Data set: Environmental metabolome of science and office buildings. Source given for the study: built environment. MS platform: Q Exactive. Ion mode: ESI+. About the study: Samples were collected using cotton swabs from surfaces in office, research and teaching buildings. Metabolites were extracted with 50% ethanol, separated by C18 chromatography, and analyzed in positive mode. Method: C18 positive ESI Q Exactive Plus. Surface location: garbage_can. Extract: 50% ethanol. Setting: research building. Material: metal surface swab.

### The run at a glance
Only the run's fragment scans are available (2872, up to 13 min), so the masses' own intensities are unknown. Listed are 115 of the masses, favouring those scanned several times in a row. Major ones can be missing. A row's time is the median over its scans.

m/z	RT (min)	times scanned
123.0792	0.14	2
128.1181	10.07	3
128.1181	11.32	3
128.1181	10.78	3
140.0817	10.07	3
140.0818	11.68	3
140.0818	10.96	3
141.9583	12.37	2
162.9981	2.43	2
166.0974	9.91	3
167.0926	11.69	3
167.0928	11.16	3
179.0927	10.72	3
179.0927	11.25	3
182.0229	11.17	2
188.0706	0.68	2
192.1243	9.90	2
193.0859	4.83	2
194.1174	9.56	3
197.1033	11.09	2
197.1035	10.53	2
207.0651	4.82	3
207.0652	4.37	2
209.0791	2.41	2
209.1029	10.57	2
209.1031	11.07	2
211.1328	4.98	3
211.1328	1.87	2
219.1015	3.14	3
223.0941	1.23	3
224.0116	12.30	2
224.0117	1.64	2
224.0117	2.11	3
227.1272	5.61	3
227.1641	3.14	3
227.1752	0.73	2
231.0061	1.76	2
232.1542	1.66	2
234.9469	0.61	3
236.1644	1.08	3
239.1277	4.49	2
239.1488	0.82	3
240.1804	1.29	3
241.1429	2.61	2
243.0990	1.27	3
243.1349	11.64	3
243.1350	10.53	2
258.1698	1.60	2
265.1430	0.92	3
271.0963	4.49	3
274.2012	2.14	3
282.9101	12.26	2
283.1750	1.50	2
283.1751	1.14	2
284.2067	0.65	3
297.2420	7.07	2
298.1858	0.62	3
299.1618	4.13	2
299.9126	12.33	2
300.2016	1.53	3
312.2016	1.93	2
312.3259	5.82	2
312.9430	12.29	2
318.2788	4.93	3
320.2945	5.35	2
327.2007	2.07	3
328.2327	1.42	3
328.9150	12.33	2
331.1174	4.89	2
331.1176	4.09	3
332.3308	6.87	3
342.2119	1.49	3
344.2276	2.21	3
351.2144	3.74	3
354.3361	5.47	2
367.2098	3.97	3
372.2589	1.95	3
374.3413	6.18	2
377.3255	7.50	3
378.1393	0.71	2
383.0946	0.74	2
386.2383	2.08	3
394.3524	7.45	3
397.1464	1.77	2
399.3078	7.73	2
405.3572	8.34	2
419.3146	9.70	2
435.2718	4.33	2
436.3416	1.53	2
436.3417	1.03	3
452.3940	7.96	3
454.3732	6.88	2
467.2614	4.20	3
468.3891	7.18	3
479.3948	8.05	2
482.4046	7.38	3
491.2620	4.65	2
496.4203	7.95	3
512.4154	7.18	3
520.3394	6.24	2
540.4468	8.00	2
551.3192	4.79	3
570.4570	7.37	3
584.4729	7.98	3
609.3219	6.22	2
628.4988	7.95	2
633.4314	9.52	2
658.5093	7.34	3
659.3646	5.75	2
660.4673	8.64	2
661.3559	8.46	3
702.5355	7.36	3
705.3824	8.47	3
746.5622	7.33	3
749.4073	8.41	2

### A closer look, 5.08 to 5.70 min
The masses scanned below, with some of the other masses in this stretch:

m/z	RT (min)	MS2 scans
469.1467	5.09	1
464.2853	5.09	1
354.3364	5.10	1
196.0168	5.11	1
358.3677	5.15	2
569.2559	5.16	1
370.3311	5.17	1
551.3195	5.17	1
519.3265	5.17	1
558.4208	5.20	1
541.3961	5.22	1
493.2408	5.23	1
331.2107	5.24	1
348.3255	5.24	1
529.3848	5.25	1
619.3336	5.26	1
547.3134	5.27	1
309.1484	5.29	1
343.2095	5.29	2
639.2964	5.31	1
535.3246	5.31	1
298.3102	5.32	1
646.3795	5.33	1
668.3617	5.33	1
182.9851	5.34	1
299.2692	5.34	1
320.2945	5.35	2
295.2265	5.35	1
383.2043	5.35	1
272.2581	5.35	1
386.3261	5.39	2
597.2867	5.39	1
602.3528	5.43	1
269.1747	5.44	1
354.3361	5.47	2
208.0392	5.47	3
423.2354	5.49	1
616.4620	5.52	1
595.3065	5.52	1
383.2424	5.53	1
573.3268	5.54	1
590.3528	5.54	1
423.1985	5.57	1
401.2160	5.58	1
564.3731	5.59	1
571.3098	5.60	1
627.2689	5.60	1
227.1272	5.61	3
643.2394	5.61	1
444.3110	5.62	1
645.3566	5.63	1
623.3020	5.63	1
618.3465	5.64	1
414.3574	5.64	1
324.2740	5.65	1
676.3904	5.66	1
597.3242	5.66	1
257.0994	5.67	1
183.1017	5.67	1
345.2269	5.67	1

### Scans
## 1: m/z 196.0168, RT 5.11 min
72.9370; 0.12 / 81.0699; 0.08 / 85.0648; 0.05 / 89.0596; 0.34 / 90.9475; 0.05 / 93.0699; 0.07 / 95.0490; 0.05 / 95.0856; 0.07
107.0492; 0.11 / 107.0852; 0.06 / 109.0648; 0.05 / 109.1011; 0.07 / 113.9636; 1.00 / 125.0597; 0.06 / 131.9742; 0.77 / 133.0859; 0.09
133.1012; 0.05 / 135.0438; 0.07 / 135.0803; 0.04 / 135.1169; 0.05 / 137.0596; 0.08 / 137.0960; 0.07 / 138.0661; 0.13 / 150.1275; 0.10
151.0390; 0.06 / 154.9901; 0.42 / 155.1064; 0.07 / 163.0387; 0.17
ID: Probably not a sample metabolite as such: iron adduct ion, FeC6H10N3O+. Estimated probability 0.60.

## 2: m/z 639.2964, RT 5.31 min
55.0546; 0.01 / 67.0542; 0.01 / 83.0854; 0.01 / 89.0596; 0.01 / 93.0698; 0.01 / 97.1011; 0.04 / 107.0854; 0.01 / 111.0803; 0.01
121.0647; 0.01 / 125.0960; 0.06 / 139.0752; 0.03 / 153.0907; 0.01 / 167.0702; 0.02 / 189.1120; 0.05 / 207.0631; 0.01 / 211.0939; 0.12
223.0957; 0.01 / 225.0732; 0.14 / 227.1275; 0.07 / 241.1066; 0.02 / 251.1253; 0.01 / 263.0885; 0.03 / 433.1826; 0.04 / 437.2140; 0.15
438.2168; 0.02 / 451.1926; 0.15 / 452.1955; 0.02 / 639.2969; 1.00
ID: Tentative composition C30H48NaO13+.
Annotated peaks: 55.0546 = C4H7+; 67.0542 = C5H7+; 83.0854 = C6H11+; 89.0596 = C4H9O2+; 93.0698 = C7H9+; 97.1011 = C7H13+; 107.0854 = C8H11+; 111.0803 = C7H11O+; 121.0647 = C8H9O+; 125.0960 = C8H13O+; 139.0752 = C8H11O2+; 153.0907 = C9H13O2+; 167.0702 = C9H11O3+; 189.1120 = C9H17O4+; 207.0631 = C9H12NaO4+; 211.0939 = C9H16NaO4+; 223.0957 = C12H15O4+; 225.0732 = C9H14NaO5+; 227.1275 = C12H19O4+; 241.1066 = C12H17O5+; 251.1253 = C12H20NaO4+; 263.0885 = C12H16NaO5+; 433.1826 = C21H30NaO8+; 437.2140 = C21H34NaO8+; 451.1926 = C21H32NaO9+ (C9H16O4 lost); 639.2969 = C30H48NaO13+ (precursor)

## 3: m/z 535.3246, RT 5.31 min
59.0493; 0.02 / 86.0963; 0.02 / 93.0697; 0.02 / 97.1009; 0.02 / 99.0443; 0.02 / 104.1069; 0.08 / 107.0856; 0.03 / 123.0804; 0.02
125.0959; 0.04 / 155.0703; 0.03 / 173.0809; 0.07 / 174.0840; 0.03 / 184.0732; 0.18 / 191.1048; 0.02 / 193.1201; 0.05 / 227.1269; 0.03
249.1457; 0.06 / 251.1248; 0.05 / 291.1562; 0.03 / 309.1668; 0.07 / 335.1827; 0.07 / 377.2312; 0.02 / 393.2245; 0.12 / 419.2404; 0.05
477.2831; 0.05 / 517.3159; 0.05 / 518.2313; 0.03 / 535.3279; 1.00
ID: By mass alone: 173.0809 C8H13O4+, 155.0703 C8H11O3+, 125.0959 C8H13O+, 123.0804 C8H11O+, 107.0856 C8H11+, 104.1069 C5H14NO+, 99.0443 C5H7O2+, 97.1009 C7H13+, 93.0697 C7H9+, 86.0963 C5H12N+, 59.0493 C3H7O+.

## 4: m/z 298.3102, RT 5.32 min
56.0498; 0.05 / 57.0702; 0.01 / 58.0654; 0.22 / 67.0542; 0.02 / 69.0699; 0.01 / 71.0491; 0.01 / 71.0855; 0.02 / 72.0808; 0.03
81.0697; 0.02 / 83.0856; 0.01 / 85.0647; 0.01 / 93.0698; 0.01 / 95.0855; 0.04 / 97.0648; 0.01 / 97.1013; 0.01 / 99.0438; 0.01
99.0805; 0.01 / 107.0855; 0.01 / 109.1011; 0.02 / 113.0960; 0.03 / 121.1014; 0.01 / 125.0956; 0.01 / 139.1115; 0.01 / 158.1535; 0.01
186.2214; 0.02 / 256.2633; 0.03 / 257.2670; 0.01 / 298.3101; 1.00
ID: Likely formula C19H40NO ([M]+, ion C19H40NO+). Estimated probability 0.82.
Possible structures for C19H40NO [M]+ (probability): CCCCCCCCCC[N+](C)(C)CCCCCC(C)=O (in silico) (21%); not listed (79%)
Annotated peaks: 56.0498 = C3H6N+; 57.0702 = C4H9+; 58.0654 = C3H8N+; 67.0542 = C5H7+; 69.0699 = C5H9+; 71.0491 = C4H7O+; 71.0855 = C5H11+; 72.0808 = C4H10N+; 81.0697 = C6H9+; 83.0856 = C6H11+; 93.0698 = C7H9+; 95.0855 = C7H11+; 97.0648 = C6H9O+; 97.1013 = C7H13+; 99.0805 = C6H11O+ (C13H29N lost); 107.0855 = C8H11+; 109.1011 = C8H13+; 113.0960 = C7H13O+ (C12H27N lost); 121.1014 = C9H13+; 125.0956 = C8H13O+; 139.1115 = C9H15O+; 158.1535 = C9H20NO+ (C10H20 lost); 186.2214 = C12H28N+ (C7H12O lost); 256.2633 = C16H34NO+ (C3H6 lost); 298.3101 = C19H40NO+ (precursor)

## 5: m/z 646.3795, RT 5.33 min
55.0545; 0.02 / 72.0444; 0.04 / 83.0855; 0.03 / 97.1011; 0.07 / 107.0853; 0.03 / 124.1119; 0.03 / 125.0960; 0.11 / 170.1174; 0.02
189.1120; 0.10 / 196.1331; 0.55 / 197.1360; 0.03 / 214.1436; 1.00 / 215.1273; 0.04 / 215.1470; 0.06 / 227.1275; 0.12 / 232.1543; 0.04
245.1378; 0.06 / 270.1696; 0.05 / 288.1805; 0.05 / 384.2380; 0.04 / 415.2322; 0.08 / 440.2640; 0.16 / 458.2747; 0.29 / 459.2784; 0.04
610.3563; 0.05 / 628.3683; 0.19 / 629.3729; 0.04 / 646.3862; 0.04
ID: Ion formula C32H56NO12+; adduct and structure open. Estimated probability 0.98.
Annotated peaks: 97.1011 = C7H13+; 125.0960 = C8H13O+; 189.1120 = C9H17O4+; 196.1331 = C11H18NO2+; 214.1436 = C11H20NO3+; 215.1273 = C11H19O4+; 227.1275 = C12H19O4+; 245.1378 = C12H21O5+; 270.1696 = C14H24NO4+; 288.1805 = C14H26NO5+; 415.2322 = C21H35O8+; 440.2640 = C23H38NO7+; 458.2747 = C23H40NO8+ (C9H16O4 lost); 610.3563 = C32H52NO10+ (2 H2O lost); 628.3683 = C32H54NO11+ (H2O lost); 646.3862 = C32H56NO12+ (precursor)

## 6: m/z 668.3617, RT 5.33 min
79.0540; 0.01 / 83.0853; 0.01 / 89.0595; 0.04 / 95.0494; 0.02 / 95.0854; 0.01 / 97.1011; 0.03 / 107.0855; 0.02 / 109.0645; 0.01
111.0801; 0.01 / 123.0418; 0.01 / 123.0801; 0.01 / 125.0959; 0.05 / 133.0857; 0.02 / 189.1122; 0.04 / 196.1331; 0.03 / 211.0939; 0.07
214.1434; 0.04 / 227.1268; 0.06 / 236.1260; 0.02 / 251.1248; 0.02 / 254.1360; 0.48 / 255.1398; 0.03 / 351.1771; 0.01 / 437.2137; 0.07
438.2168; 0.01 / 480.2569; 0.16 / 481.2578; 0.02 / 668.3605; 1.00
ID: Likely formula C32H55NO12 ([M+Na]+, ion C32H55NNaO12+). Another ion of the same compound would help confirm this. Estimated probability 0.91.
Annotated peaks: 89.0595 = C4H9O2+; 97.1011 = C7H13+; 107.0855 = C8H11+; 125.0959 = C8H13O+; 189.1122 = C9H17O4+; 196.1331 = C11H18NO2+; 211.0939 = C9H16NaO4+; 214.1434 = C11H20NO3+; 227.1268 = C12H19O4+; 236.1260 = C11H19NNaO3+; 254.1360 = C11H21NNaO4+; 437.2137 = C21H34NaO8+; 480.2569 = C23H39NNaO8+ (C9H16O4 lost); 668.3605 = C32H55NNaO12+ (precursor)

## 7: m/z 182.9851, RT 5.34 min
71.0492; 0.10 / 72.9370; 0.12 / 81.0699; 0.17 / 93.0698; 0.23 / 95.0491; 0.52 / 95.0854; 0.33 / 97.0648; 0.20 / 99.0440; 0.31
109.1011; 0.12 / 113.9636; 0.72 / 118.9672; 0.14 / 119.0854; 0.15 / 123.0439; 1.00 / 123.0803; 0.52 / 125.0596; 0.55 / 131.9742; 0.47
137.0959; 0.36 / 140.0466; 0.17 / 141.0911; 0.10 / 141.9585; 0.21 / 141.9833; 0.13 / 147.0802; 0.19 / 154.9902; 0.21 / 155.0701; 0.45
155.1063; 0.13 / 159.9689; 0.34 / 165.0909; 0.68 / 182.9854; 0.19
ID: Probably not a sample metabolite as such: iron adduct ion, FeC5H7N2O2+. A better scan would help confirm this. Estimated probability 0.92.

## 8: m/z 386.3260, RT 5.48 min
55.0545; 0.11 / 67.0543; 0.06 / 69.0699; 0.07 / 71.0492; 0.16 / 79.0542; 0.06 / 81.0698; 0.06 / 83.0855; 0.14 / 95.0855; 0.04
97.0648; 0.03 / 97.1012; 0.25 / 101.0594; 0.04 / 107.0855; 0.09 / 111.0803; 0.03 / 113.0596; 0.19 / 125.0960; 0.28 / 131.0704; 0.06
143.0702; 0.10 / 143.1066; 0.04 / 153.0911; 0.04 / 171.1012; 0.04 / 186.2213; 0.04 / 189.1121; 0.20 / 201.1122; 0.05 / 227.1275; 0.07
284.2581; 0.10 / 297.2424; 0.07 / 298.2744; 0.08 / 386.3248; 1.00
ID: Tentative composition C22H44NO4+. Estimated probability 0.63.
Annotated peaks: 55.0545 = C4H7+; 67.0543 = C5H7+; 69.0699 = C5H9+; 71.0492 = C4H7O+; 79.0542 = C6H7+; 81.0698 = C6H9+; 83.0855 = C6H11+; 95.0855 = C7H11+; 97.0648 = C6H9O+; 97.1012 = C7H13+; 101.0594 = C5H9O2+; 107.0855 = C8H11+; 111.0803 = C7H11O+; 113.0596 = C6H9O2+; 125.0960 = C8H13O+; 131.0704 = C6H11O3+; 143.0702 = C7H11O3+; 143.1066 = C8H15O2+; 153.0911 = C9H13O2+; 171.1012 = C9H15O3+; 186.2213 = C12H28N+; 189.1121 = C9H17O4+ (C13H27N lost); 201.1122 = C10H17O4+ (C12H27N lost); 284.2581 = C17H34NO2+ (C5H10O2 lost); 297.2424 = C18H33O3+ (C4H11NO lost); 298.2744 = C18H36NO2+ (C4H8O2 lost); 386.3248 = C22H44NO4+ (precursor)

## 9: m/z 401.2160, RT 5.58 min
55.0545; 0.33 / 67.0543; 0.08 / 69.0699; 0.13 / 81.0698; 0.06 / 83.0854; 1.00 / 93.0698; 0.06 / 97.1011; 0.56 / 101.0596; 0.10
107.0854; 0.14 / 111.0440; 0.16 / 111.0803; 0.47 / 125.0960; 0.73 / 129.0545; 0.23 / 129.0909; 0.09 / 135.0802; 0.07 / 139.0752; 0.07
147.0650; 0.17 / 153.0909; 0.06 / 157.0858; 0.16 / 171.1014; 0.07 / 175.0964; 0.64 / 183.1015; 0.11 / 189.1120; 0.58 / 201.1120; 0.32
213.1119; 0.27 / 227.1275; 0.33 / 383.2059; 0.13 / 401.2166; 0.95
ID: Tentative composition C20H33O8+. Estimated probability 0.70.
Annotated peaks: 55.0545 = C4H7+; 67.0543 = C5H7+; 69.0699 = C5H9+; 81.0698 = C6H9+; 83.0854 = C6H11+; 93.0698 = C7H9+; 97.1011 = C7H13+; 101.0596 = C5H9O2+; 107.0854 = C8H11+; 111.0440 = C6H7O2+; 111.0803 = C7H11O+; 125.0960 = C8H13O+; 129.0545 = C6H9O3+; 129.0909 = C7H13O2+; 135.0802 = C9H11O+; 139.0752 = C8H11O2+; 147.0650 = C6H11O4+; 153.0909 = C9H13O2+; 157.0858 = C8H13O3+; 171.1014 = C9H15O3+; 175.0964 = C8H15O4+; 183.1015 = C10H15O3+; 189.1120 = C9H17O4+; 201.1120 = C10H17O4+; 213.1119 = C11H17O4+ (C9H16O4 lost); 227.1275 = C12H19O4+ (C8H14O4 lost); 383.2059 = C20H31O7+ (H2O lost); 401.2166 = C20H33O8+ (precursor)

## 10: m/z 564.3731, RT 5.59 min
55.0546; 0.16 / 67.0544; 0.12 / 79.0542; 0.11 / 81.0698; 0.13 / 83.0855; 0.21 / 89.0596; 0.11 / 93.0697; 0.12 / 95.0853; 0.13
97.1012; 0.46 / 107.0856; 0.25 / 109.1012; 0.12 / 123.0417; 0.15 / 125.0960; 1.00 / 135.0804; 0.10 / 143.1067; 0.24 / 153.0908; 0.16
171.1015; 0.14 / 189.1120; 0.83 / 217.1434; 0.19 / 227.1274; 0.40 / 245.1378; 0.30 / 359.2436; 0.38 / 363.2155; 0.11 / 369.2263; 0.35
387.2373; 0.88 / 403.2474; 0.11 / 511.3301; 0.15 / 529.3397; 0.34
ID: Candidate ion formulas, none certain: C28H54NO10+ 0.57. Assuming C28H54NO10+: fragments: 387.2373 C20H35O7+, 359.2436 C19H35O6+, 245.1378 C12H21O5+, 227.1274 C12H19O4+, 217.1434 C11H21O4+, 189.1120 C9H17O4+, 171.1015 C9H15O3+, 153.0908 C9H13O2+, 143.1067 C8H15O2+, 135.0804 C9H11O+, 125.0960 C8H13O+, 109.1012 C8H13+, 107.0856 C8H11+, 97.1012 C7H13+, 95.0853 C7H11+, 93.0697 C7H9+, 89.0596 C4H9O2+, 83.0855 C6H11+, 81.0698 C6H9+, 79.0542 C6H7+, 67.0544 C5H7+, 55.0546 C4H7+.

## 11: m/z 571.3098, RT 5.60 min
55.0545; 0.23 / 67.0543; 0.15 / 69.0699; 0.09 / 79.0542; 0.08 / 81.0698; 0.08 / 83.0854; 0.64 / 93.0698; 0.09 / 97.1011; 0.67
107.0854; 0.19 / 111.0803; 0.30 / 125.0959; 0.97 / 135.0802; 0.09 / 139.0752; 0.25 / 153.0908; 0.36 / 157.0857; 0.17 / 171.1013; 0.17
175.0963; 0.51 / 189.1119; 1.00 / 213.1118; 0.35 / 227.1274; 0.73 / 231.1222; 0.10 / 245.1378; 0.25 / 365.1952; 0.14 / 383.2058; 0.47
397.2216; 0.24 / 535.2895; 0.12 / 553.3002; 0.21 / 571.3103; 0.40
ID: Likely formula C29H46O11 ([M+H]+, ion C29H47O11+). Estimated probability 0.76.
Annotated peaks: 55.0545 = C4H7+; 67.0543 = C5H7+; 69.0699 = C5H9+; 79.0542 = C6H7+; 81.0698 = C6H9+; 83.0854 = C6H11+; 93.0698 = C7H9+; 97.1011 = C7H13+; 107.0854 = C8H11+; 111.0803 = C7H11O+; 125.0959 = C8H13O+; 135.0802 = C9H11O+; 139.0752 = C8H11O2+; 153.0908 = C9H13O2+; 157.0857 = C8H13O3+; 171.1013 = C9H15O3+; 175.0963 = C8H15O4+; 189.1119 = C9H17O4+; 213.1118 = C11H17O4+; 227.1274 = C12H19O4+; 231.1222 = C11H19O5+; 245.1378 = C12H21O5+; 365.1952 = C20H29O6+; 383.2058 = C20H31O7+ (C9H16O4 lost); 397.2216 = C21H33O7+ (C8H14O4 lost); 535.2895 = C29H43O9+ (2 H2O lost); 553.3002 = C29H45O10+ (H2O lost); 571.3103 = C29H47O11+ (precursor)

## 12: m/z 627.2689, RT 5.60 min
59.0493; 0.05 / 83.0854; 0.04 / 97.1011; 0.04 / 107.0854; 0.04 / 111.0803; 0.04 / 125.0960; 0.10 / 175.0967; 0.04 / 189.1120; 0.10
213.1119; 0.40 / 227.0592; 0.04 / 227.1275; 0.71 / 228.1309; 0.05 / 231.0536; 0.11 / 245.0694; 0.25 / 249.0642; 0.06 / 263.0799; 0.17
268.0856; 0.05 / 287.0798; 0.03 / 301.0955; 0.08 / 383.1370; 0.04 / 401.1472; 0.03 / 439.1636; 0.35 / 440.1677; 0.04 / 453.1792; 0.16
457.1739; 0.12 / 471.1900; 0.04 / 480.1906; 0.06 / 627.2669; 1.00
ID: [2M+H]+ of C18H19NO4; best candidate, uncertain: Coumarin 314, CCOC(=O)c1cc2cc3c4c(c2oc1=O)CCCN4CCC3. Another ion of the same compound would help confirm this. Estimated probability 0.60.
Annotated peaks: 59.0493 = C3H7O+; 83.0854 = C6H11+; 97.1011 = C7H13+; 107.0854 = C8H11+; 111.0803 = C7H11O+; 125.0960 = C8H13O+; 175.0967 = C8H15O4+; 189.1120 = C9H17O4+; 213.1119 = C11H17O4+; 227.1275 = C12H19O4+; 439.1636 = C27H23N2O4+ (C9H16O4 lost); 453.1792 = C28H25N2O4+ (C8H14O4 lost); 457.1739 = C27H25N2O5+ (C9H14O3 lost); 471.1900 = C28H27N2O5+ (C8H12O3 lost); 627.2669 = C36H39N2O8+ (precursor)

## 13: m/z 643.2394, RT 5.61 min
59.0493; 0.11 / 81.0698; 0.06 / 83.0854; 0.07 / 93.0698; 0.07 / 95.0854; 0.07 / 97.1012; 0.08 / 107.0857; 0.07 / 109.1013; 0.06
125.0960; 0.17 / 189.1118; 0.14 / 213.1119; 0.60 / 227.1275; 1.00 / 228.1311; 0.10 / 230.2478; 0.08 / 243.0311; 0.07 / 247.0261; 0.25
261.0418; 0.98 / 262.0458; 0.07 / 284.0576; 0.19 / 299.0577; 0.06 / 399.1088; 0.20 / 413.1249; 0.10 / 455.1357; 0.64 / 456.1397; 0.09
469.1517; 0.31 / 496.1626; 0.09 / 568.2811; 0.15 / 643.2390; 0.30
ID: Candidate ion formulas, none certain: C34H35N4O9+ 0.09. By mass alone: 125.0960 C8H13O+, 109.1013 C8H13+, 107.0857 C8H11+, 97.1012 C7H13+, 95.0854 C7H11+, 93.0698 C7H9+, 83.0854 C6H11+, 81.0698 C6H9+, 59.0493 C3H7O+.

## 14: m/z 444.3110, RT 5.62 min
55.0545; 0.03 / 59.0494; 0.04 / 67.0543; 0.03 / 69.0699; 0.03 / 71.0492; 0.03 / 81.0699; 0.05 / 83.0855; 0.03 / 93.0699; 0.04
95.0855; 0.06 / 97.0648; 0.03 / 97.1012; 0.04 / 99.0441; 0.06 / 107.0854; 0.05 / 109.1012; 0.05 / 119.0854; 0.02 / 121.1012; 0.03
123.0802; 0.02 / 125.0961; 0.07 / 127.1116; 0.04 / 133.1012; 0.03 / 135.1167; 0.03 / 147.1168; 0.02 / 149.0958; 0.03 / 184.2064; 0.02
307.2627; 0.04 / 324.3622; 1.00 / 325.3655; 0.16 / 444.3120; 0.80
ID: Tentative composition C27H42NO4+. The call may need more than this one scan. Some main peaks are unassigned, so the spectrum may be mixed.

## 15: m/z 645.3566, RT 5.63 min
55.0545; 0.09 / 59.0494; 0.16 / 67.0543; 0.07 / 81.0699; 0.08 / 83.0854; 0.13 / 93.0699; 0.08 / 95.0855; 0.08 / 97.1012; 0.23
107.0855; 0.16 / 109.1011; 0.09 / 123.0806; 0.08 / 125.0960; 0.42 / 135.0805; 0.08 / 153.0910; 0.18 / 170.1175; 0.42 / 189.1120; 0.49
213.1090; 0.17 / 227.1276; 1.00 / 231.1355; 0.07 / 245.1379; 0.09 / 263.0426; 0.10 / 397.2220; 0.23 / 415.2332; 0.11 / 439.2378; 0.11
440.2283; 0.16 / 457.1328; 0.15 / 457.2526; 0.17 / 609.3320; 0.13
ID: By mass alone: 170.1175 C9H16NO2+, 153.0910 C9H13O2+, 135.0805 C9H11O+, 125.0960 C8H13O+, 123.0806 C8H11O+, 109.1011 C8H13+, 107.0855 C8H11+, 97.1012 C7H13+, 95.0855 C7H11+, 93.0699 C7H9+, 83.0854 C6H11+, 81.0699 C6H9+, 67.0543 C5H7+, 59.0494 C3H7O+, 55.0545 C4H7+.

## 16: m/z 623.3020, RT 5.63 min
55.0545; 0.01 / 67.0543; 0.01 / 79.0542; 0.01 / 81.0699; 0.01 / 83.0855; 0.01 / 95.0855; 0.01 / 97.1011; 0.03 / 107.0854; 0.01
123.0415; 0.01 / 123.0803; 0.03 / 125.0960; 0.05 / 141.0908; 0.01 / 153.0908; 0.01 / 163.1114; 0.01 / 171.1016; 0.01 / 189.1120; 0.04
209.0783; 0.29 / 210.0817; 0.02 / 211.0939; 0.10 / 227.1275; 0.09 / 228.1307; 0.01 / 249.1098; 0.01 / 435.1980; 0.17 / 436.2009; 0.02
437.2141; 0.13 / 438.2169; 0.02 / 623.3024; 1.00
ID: Tentative composition C30H48NaO12+. Estimated probability 0.58.
Annotated peaks: 81.0699 = C6H9+; 97.1011 = C7H13+; 107.0854 = C8H11+; 123.0803 = C8H11O+; 125.0960 = C8H13O+; 189.1120 = C9H17O4+; 209.0783 = C9H14NaO4+; 211.0939 = C9H16NaO4+; 227.1275 = C12H19O4+; 249.1098 = C12H18NaO4+; 435.1980 = C21H32NaO8+ (C9H16O4 lost); 437.2141 = C21H34NaO8+ (C9H14O4 lost); 623.3024 = C30H48NaO12+ (precursor)

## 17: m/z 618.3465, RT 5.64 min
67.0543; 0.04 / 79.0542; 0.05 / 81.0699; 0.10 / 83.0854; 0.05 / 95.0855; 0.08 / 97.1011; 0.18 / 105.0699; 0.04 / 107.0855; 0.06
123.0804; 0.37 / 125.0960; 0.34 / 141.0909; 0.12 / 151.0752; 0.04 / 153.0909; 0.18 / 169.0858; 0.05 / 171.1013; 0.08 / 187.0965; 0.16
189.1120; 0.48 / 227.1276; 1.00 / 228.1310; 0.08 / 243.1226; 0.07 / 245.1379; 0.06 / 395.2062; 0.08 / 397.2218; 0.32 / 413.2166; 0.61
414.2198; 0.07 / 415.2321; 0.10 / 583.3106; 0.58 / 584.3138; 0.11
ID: Tentative composition C30H52NO12+. Another ion of the same compound would help confirm this. Estimated probability 0.62.
Annotated peaks: 79.0542 = C6H7+; 81.0699 = C6H9+; 83.0854 = C6H11+; 95.0855 = C7H11+; 97.1011 = C7H13+; 107.0855 = C8H11+; 123.0804 = C8H11O+; 125.0960 = C8H13O+; 141.0909 = C8H13O2+; 151.0752 = C9H11O2+; 153.0909 = C9H13O2+; 169.0858 = C9H13O3+; 171.1013 = C9H15O3+; 187.0965 = C9H15O4+; 189.1120 = C9H17O4+; 227.1276 = C12H19O4+; 243.1226 = C12H19O5+; 245.1379 = C12H21O5+; 395.2062 = C21H31O7+; 397.2218 = C21H33O7+; 413.2166 = C21H33O8+; 415.2321 = C21H35O8+; 583.3106 = C30H47O11+ (H2O + NH3 lost)

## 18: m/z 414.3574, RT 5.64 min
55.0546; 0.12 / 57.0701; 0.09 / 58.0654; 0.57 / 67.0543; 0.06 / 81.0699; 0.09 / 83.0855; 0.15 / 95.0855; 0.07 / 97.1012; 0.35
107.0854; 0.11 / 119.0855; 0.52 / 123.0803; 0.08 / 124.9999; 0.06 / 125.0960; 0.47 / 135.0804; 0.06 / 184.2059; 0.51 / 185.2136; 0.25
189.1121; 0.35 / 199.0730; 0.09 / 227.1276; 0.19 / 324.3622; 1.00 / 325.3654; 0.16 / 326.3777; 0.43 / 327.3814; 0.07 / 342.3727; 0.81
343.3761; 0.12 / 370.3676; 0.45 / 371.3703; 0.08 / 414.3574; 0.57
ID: Tentative composition C24H48NO4+. Estimated probability 0.77.
Annotated peaks: 55.0546 = C4H7+; 57.0701 = C4H9+; 58.0654 = C3H8N+; 67.0543 = C5H7+; 81.0699 = C6H9+; 83.0855 = C6H11+; 95.0855 = C7H11+; 97.1012 = C7H13+; 107.0854 = C8H11+; 119.0855 = C9H11+; 123.0803 = C8H11O+; 125.0960 = C8H13O+; 135.0804 = C9H11O+; 184.2059 = C12H26N+; 189.1121 = C9H17O4+; 227.1276 = C12H19O4+; 324.3622 = C22H46N+ (C2H2O4 lost); 326.3777 = C22H48N+ (C2O4 lost); 342.3727 = C22H48NO+ (C2O3 lost); 370.3676 = C23H48NO2+ (CO2 lost); 414.3574 = C24H48NO4+ (precursor)

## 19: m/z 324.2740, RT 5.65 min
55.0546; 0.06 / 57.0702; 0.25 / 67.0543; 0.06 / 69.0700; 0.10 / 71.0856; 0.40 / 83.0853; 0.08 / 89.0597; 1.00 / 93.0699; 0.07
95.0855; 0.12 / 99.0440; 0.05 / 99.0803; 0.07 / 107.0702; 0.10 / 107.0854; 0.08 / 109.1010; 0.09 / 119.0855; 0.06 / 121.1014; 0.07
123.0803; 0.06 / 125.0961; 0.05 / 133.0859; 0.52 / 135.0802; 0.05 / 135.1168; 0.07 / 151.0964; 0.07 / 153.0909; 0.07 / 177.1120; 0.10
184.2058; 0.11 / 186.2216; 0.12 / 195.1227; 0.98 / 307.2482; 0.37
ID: [M+NH4]+ of C16H34O5; best candidate, uncertain: CCCCCCCCOCCOCCOCCOCCO. Estimated probability 0.64.
Possible structures for C16H34O5 [M+NH4]+ (probability): CCCCCCCCOCCOCCOCCOCCO (64%); not listed (36%)
Annotated peaks: 55.0546 = C4H7+; 57.0702 = C4H9+; 67.0543 = C5H7+; 69.0700 = C5H9+; 71.0856 = C5H11+; 83.0853 = C6H11+; 89.0597 = C4H9O2+; 93.0699 = C7H9+; 95.0855 = C7H11+; 99.0440 = C5H7O2+; 99.0803 = C6H11O+; 107.0702 = C4H11O3+; 107.0854 = C8H11+; 109.1010 = C8H13+; 119.0855 = C9H11+; 121.1014 = C9H13+; 123.0803 = C8H11O+; 125.0961 = C8H13O+; 133.0859 = C6H13O3+; 135.0802 = C9H11O+; 135.1168 = C10H15+; 151.0964 = C6H15O4+ (C10H23NO lost); 153.0909 = C9H13O2+; 177.1120 = C8H17O4+; 186.2216 = C12H28N+ (C4H10O5 lost); 195.1227 = C8H19O5+ (C8H19N lost); 307.2482 = C16H35O5+ (NH3 lost)

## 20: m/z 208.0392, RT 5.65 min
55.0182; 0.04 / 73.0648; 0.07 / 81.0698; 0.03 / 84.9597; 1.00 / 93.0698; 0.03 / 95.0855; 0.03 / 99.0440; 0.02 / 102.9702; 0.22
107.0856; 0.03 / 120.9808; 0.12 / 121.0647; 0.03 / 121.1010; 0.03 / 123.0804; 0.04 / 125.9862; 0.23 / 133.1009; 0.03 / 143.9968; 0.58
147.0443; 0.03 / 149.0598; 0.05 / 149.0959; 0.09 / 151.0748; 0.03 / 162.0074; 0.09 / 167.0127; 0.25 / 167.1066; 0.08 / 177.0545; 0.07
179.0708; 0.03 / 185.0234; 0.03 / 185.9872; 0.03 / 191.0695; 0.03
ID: Likely inorganic or metal-containing ion. A better scan would help confirm this. Estimated probability 0.78.

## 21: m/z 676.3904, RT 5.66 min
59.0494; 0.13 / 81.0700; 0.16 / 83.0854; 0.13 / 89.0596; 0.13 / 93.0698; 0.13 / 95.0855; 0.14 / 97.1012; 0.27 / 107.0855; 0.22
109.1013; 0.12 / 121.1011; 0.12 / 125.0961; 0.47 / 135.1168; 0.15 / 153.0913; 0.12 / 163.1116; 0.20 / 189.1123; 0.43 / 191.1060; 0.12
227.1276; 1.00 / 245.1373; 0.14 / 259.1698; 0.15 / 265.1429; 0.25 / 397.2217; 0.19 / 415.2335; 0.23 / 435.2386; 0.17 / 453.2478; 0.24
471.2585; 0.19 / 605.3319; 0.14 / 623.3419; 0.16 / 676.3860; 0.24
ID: Tentative composition C33H58NO13+. Another ion of the same compound would help confirm this. Estimated probability 0.53.
Annotated peaks: 59.0494 = C3H7O+; 81.0700 = C6H9+; 83.0854 = C6H11+; 89.0596 = C4H9O2+; 93.0698 = C7H9+; 95.0855 = C7H11+; 97.1012 = C7H13+; 107.0855 = C8H11+; 109.1013 = C8H13+; 121.1011 = C9H13+; 125.0961 = C8H13O+; 135.1168 = C10H15+; 153.0913 = C9H13O2+; 163.1116 = C11H15O+; 189.1123 = C9H17O4+; 191.1060 = C12H15O2+; 227.1276 = C12H19O4+; 245.1373 = C12H21O5+; 259.1698 = C17H23O2+; 265.1429 = C15H21O4+; 397.2217 = C21H33O7+; 415.2335 = C21H35O8+; 453.2478 = C24H37O8+; 471.2585 = C24H39O9+; 605.3319 = C33H49O10+; 623.3419 = C33H51O11+ (2 H2O + NH3 lost); 676.3860 = C33H58NO13+ (precursor)

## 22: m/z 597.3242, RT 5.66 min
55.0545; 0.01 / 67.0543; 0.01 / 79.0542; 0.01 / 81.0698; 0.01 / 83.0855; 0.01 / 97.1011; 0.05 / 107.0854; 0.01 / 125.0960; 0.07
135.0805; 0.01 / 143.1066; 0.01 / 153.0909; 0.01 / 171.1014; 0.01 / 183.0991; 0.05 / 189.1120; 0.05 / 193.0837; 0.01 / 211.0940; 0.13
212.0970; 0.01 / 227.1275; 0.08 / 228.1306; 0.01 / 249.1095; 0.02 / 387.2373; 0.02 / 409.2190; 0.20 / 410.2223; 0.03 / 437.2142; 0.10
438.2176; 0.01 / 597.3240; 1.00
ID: Tentative composition C29H50NaO11+.
Annotated peaks: 55.0545 = C4H7+; 79.0542 = C6H7+; 81.0698 = C6H9+; 83.0855 = C6H11+; 97.1011 = C7H13+; 107.0854 = C8H11+; 125.0960 = C8H13O+; 171.1014 = C9H15O3+; 183.0991 = C8H16NaO3+; 189.1120 = C9H17O4+; 211.0940 = C9H16NaO4+; 227.1275 = C12H19O4+; 249.1095 = C12H18NaO4+; 387.2373 = C20H35O7+; 409.2190 = C20H34NaO7+ (C9H16O4 lost); 437.2142 = C21H34NaO8+ (C8H16O3 lost); 597.3240 = C29H50NaO11+ (precursor)

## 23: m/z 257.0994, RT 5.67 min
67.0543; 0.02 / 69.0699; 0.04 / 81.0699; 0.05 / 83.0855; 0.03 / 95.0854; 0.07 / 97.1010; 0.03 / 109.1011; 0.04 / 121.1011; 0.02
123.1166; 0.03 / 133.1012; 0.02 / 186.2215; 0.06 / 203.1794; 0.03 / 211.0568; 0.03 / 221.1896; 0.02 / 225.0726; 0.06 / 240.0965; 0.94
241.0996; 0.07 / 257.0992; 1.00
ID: Likely formula C16H16OS ([M+H]+, ion C16H17OS+). A better scan would help confirm this. Estimated probability 0.83.
Annotated peaks: 69.0699 = C5H9+ (C11H8OS lost); 81.0699 = C6H9+ (C10H8OS lost); 95.0854 = C7H11+ (C9H6OS lost); 109.1011 = C8H13+ (C8H4OS lost); 225.0726 = C15H13S+ (CH4O lost); 240.0965 = C16H16S+•; 257.0992 = C16H17OS+ (precursor)

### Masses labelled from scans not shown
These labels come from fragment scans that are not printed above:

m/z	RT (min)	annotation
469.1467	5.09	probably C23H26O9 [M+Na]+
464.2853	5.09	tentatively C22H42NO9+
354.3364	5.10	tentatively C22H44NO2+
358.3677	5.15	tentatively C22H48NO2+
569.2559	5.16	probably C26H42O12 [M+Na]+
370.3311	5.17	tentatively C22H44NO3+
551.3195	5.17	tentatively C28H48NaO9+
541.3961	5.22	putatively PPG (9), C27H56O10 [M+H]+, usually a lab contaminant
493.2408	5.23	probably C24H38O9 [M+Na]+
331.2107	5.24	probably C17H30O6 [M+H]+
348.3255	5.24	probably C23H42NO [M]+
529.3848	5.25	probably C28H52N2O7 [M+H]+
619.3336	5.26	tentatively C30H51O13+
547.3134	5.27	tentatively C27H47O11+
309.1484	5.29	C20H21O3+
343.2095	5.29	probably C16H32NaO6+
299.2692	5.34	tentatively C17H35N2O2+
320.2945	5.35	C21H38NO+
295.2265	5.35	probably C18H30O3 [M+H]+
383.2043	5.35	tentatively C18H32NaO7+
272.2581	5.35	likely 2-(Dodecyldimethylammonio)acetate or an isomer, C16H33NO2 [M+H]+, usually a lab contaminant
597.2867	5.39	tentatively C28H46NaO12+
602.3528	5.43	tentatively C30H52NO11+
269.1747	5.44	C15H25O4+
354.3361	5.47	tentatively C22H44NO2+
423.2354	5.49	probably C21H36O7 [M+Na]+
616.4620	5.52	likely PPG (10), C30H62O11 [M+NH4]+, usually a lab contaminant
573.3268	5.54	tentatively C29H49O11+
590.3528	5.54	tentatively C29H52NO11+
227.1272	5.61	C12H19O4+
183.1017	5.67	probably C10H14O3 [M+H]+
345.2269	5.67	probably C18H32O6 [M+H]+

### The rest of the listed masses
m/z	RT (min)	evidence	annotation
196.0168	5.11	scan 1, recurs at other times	probably an iron adduct ion (perhaps background, or a peak's tail)
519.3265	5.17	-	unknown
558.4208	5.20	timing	probably [M+NH4]+ of the molecule that gives 541.3961 (putatively PPG (9)), usually a lab contaminant
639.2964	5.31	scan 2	tentatively C30H48NaO13+
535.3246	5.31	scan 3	unknown
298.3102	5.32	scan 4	probably C19H40NO [M]+
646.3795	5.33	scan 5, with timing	probably [M+H]+ of the molecule that gives 668.3617 (C32H55NO12)
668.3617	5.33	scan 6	probably C32H55NO12 [M+Na]+
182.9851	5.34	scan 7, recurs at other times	probably an iron adduct ion (perhaps background, or a peak's tail)
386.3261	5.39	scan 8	tentatively C22H44NO4+
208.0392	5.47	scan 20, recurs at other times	probably an inorganic or metal-containing ion (perhaps background, or a peak's tail)
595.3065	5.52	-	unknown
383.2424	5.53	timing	probably [M+H-H2O]+ of the molecule that gives 423.2354 (C21H36O7)
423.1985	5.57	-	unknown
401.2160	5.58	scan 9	tentatively C20H33O8+
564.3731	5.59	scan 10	unknown
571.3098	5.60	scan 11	probably C29H46O11 [M+H]+
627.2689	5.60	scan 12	tentatively Coumarin 314, C18H19NO4 [2M+H]+, usually a lab contaminant
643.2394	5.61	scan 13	unknown
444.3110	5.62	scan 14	tentatively C27H42NO4+ (the spectrum may be mixed)
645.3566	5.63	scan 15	unknown
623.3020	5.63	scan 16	tentatively C30H48NaO12+
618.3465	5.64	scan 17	tentatively C30H52NO12+
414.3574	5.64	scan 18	tentatively C24H48NO4+
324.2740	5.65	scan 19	tentatively CCCCCCCCOCCOCCOCCOCCO, C16H34O5 [M+NH4]+, usually a lab contaminant
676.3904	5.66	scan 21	tentatively C33H58NO13+
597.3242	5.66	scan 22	tentatively C29H50NaO11+
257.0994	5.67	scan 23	probably C16H16OS [M+H]+

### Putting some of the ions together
- At 5.22 min, 2 masses probably come from one molecule, putatively PPG (9) (C27H56O10), usually a lab contaminant: 541.3961 [M+H]+ and 558.4208 [M+NH4]+.
- At 5.33 min, 2 masses probably come from one molecule, C32H55NO12: 668.3617 [M+Na]+ and 646.3795 [M+H]+.
- At 5.49 min, 2 masses probably come from one molecule, C21H36O7: 423.2354 [M+Na]+ and 383.2424 [M+H-H2O]+.